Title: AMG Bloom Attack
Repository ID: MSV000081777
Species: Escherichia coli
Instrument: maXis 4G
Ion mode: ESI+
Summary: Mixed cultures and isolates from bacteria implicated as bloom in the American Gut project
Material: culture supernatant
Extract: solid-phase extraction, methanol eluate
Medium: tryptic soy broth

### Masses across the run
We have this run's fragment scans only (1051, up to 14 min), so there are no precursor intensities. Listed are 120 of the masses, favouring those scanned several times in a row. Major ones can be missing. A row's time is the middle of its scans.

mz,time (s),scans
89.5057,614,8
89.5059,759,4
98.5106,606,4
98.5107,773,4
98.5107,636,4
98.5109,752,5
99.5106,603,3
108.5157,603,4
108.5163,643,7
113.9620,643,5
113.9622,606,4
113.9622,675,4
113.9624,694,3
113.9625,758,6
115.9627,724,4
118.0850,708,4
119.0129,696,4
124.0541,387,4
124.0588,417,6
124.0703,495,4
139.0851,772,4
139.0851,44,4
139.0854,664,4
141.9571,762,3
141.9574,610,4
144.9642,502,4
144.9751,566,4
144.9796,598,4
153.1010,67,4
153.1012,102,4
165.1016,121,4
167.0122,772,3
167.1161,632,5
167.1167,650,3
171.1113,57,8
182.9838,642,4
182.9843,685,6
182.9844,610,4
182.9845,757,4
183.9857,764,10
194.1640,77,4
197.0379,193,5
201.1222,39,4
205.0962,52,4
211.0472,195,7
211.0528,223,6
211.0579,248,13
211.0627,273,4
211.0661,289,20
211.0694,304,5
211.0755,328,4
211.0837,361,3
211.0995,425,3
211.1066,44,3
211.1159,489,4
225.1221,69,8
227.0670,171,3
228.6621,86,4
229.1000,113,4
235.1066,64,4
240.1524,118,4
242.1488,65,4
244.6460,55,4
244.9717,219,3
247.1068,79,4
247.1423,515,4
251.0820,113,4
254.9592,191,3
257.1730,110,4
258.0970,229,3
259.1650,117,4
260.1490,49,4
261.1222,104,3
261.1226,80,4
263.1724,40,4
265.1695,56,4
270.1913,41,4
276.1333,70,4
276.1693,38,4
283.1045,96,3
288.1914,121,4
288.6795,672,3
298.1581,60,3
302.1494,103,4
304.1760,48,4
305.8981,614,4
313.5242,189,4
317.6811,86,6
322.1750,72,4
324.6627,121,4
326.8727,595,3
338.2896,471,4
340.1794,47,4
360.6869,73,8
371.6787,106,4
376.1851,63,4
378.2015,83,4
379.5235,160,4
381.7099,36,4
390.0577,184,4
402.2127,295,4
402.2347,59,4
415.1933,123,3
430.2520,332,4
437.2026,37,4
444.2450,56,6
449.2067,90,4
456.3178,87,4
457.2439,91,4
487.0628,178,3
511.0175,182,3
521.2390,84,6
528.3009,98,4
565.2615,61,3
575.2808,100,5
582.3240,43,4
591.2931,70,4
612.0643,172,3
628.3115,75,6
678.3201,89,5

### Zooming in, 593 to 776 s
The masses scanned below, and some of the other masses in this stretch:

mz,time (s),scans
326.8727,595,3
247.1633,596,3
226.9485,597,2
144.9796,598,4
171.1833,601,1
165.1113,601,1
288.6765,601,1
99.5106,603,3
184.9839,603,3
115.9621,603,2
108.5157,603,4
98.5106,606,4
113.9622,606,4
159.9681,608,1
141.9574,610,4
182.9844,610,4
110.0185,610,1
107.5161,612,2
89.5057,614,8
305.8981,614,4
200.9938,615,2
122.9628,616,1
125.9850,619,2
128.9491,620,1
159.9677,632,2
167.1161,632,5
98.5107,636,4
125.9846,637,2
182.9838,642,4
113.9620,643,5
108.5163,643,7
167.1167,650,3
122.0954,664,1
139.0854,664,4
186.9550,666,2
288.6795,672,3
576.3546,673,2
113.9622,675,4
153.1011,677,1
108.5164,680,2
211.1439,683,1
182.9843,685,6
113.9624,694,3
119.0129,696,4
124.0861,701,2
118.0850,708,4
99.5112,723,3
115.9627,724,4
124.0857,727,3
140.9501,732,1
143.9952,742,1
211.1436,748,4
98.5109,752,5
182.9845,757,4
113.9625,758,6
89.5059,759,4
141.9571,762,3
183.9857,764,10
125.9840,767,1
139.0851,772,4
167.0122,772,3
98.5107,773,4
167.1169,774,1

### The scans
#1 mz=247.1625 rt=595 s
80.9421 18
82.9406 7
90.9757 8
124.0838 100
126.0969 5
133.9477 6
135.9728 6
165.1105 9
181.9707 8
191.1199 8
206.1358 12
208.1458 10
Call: Tentative composition C11H23N2O4+. This scan alone may not settle the call.

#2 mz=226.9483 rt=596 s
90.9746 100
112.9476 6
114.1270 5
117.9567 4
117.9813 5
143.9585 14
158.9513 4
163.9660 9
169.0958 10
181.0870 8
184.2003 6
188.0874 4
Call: Likely inorganic or metal-containing ion. This scan alone may not settle the call.

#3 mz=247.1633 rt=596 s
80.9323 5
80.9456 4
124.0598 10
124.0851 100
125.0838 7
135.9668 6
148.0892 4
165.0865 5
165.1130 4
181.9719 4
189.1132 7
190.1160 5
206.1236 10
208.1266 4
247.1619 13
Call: Tentative composition C11H23N2O4+. This scan alone may not settle the call.

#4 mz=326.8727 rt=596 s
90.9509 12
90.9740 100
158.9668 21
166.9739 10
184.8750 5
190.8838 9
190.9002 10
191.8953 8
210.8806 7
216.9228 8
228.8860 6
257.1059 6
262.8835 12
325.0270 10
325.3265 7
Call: Likely inorganic or metal-containing ion. This scan alone may not settle the call.

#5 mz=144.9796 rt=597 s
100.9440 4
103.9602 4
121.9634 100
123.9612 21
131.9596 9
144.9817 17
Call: Likely inorganic or metal-containing ion. This scan alone may not settle the call.

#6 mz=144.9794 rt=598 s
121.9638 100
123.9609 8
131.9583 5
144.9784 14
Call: Likely inorganic or metal-containing ion. This scan alone may not settle the call.

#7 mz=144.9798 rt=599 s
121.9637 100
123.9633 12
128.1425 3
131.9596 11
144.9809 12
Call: Likely inorganic or metal-containing ion. This scan alone may not settle the call.

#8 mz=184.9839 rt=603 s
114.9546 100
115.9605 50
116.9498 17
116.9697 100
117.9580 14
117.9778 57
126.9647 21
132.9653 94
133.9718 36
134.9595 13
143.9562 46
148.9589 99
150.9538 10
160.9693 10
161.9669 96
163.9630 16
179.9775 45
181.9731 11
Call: Likely inorganic or metal-containing ion.

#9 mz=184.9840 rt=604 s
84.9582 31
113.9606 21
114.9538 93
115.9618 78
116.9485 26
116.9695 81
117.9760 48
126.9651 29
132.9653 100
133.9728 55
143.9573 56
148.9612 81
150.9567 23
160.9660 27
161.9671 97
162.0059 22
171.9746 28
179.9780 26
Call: Likely inorganic or metal-containing ion.

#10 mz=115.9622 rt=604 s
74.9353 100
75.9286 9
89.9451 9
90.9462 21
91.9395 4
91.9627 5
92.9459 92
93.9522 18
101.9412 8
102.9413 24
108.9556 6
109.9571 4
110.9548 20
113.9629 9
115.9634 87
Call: Likely inorganic or metal-containing ion.

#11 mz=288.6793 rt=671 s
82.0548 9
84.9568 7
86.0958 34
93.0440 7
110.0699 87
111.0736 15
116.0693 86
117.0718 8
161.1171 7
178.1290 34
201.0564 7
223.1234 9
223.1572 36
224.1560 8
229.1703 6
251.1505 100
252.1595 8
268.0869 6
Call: By mass alone: 86.0958 C5H12N+. Commonly read as 86.0958 (leucine or isoleucine immonium), though other structures fit.

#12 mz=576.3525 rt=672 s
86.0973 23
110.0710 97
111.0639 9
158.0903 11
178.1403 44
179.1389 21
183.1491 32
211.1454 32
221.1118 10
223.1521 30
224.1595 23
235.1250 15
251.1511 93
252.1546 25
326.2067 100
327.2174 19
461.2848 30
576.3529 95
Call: Tentative composition C28H46N7O6+.
Fragment ions: 86.0973 C5H12N+ | 110.0710 C5H8N3+ | 179.1389 C7H19N2O3+ | 183.1491 C10H19N2O+ | 576.3529 C28H46N7O6+ precursor
Possible structures for C28H45N7O6 [M+H]+ (probability): CC(C)CC(NC(=O)C1CCCN1C(=O)C(CC(C)C)NC(=O)C(N)Cc1cnc[nH]1)C(=O)N1CCCC1C(=O)O, p=0.12 | CC(C)CC(N)C(=O)NC(Cc1cnc[nH]1)C(=O)N1CCCC1C(=O)NC(CC(C)C)C(=O)N1CCCC1C(=O)O (in silico), p=0.07 | CCC(C)C(NC(=O)C1CCCN1C(=O)C(NC(=O)C(N)Cc1cnc[nH]1)C(C)CC)C(=O)N1CCCC1C(=O)O (in silico), p=0.04 | something else, p=0.77

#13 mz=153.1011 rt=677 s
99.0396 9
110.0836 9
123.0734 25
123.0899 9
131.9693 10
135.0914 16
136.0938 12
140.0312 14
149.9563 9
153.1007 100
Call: The ion is C8H13N2O+. This scan alone may not settle the call.

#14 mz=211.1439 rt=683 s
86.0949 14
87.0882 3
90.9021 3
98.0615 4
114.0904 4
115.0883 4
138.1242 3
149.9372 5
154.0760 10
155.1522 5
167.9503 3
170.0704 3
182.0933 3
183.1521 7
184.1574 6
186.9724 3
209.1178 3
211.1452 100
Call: [M+H]+ of C11H18N2O2; a weak lead is Cyclo(proline-leucine), CC(C)CC1NC(=O)C2CCCN2C1=O or something close to it.

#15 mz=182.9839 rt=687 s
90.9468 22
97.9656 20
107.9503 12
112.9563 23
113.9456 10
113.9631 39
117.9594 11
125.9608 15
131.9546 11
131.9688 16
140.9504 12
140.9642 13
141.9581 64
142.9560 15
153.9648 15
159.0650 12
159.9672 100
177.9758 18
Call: Likely inorganic or metal-containing ion. This scan alone may not settle the call.

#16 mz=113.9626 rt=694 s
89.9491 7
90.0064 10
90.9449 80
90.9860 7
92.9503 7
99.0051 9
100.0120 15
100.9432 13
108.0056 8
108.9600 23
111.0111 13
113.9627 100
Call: Likely inorganic or metal-containing ion.

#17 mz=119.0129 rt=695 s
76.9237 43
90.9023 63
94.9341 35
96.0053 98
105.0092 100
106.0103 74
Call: Likely inorganic or metal-containing ion. This scan alone may not settle the call.

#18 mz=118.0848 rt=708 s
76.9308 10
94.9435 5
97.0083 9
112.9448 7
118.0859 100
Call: Likely inorganic or metal-containing ion. This scan alone may not settle the call.

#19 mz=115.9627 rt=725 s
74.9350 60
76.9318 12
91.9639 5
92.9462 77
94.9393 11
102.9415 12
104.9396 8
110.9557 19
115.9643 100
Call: Likely inorganic or metal-containing ion.

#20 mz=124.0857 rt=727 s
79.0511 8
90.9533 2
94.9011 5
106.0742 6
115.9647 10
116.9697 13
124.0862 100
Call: The ion is C6H10N3+. This scan alone may not settle the call.

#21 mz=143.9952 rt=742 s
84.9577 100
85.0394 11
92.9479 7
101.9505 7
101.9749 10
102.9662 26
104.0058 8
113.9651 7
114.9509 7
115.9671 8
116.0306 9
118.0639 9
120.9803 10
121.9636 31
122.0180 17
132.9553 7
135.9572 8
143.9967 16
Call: Likely inorganic or metal-containing ion. This scan alone may not settle the call.

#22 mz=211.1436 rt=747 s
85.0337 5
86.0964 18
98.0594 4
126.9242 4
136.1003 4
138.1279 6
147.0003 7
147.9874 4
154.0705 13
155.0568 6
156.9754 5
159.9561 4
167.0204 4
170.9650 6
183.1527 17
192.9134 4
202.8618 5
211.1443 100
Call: Tentative composition C11H19N2O2+.

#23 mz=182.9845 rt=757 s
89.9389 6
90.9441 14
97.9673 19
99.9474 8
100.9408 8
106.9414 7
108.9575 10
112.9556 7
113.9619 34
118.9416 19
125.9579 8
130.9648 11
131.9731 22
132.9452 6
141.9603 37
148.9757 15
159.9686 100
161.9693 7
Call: Likely inorganic or metal-containing ion.

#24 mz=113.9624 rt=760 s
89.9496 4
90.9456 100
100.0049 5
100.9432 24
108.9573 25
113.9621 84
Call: Likely inorganic or metal-containing ion. This scan alone may not settle the call.

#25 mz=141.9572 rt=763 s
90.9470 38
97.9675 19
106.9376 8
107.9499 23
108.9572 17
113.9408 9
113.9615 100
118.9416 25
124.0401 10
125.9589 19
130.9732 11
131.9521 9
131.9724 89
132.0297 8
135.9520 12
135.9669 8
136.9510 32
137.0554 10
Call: Likely inorganic or metal-containing ion. This scan alone may not settle the call.

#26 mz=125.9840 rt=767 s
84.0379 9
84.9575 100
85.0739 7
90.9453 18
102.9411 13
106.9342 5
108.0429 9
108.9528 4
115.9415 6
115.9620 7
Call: Likely inorganic or metal-containing ion. This scan alone may not settle the call.

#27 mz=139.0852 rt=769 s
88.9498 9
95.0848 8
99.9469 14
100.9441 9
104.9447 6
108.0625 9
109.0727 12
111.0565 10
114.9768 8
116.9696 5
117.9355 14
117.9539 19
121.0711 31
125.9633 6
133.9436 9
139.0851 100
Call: Tentative composition C7H11N2O+. This scan alone may not settle the call.

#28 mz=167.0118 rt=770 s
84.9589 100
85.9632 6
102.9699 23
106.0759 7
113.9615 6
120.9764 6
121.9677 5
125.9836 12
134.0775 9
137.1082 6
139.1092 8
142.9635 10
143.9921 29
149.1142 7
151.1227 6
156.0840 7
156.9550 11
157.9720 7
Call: Likely inorganic or metal-containing ion.

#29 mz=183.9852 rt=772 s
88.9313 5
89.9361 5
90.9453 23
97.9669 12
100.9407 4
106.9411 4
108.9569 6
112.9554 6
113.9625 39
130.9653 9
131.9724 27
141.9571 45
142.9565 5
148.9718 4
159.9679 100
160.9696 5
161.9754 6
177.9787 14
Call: Likely inorganic or metal-containing ion.

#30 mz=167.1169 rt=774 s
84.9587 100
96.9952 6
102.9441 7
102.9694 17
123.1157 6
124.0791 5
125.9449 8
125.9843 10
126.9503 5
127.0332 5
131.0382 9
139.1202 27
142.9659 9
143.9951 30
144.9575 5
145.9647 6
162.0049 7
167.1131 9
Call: Tentative composition C9H15N2O+. This scan alone may not settle the call. Much of the strong signal is not assigned to this ion.

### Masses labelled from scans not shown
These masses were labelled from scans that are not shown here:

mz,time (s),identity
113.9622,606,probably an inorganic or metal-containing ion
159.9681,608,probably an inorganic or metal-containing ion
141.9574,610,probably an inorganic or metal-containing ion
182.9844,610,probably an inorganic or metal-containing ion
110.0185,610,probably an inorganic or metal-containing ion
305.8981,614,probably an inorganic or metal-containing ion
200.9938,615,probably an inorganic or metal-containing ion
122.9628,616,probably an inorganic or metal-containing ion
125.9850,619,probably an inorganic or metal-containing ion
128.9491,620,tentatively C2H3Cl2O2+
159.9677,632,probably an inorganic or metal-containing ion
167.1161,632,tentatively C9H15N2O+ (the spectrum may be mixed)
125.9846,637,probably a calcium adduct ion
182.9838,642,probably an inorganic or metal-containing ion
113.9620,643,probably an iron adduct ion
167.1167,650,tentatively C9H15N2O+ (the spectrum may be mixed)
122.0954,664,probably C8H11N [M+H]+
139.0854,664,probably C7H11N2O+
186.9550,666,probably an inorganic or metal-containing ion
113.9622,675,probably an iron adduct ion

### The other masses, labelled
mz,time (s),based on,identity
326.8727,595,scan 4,probably an inorganic or metal-containing ion
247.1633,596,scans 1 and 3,tentatively C11H23N2O4+
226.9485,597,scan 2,probably an inorganic or metal-containing ion
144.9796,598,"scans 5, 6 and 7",probably an inorganic or metal-containing ion
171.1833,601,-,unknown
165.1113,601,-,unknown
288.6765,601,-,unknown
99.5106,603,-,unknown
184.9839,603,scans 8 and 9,probably an inorganic or metal-containing ion
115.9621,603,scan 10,probably an inorganic or metal-containing ion
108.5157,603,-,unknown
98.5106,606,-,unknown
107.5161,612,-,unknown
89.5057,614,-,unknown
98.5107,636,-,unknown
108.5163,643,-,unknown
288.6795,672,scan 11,unknown
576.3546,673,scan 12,tentatively C28H46N7O6+
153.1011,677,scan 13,probably C8H13N2O+
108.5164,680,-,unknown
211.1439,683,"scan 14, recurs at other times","tentatively Cyclo(proline-leucine) or an isomer, C11H18N2O2 [M+H]+ (perhaps background, or a peak's tail)"
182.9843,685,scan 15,probably an inorganic or metal-containing ion
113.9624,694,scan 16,probably an inorganic or metal-containing ion
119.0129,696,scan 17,probably an inorganic or metal-containing ion
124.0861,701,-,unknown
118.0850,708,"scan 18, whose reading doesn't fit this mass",unknown
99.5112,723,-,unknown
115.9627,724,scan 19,probably an inorganic or metal-containing ion
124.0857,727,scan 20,probably C6H10N3+
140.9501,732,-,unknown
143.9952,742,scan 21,probably an inorganic or metal-containing ion
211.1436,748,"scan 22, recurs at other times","tentatively C11H19N2O2+ (perhaps background, or a peak's tail)"
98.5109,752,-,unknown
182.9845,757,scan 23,probably an inorganic or metal-containing ion
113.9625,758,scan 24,probably an inorganic or metal-containing ion
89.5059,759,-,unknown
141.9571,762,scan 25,probably an inorganic or metal-containing ion
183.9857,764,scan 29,probably an inorganic or metal-containing ion
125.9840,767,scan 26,probably an inorganic or metal-containing ion
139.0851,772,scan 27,tentatively C7H11N2O+
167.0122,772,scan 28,probably an inorganic or metal-containing ion
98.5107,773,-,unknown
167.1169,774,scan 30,tentatively C9H15N2O+ (the spectrum may be mixed)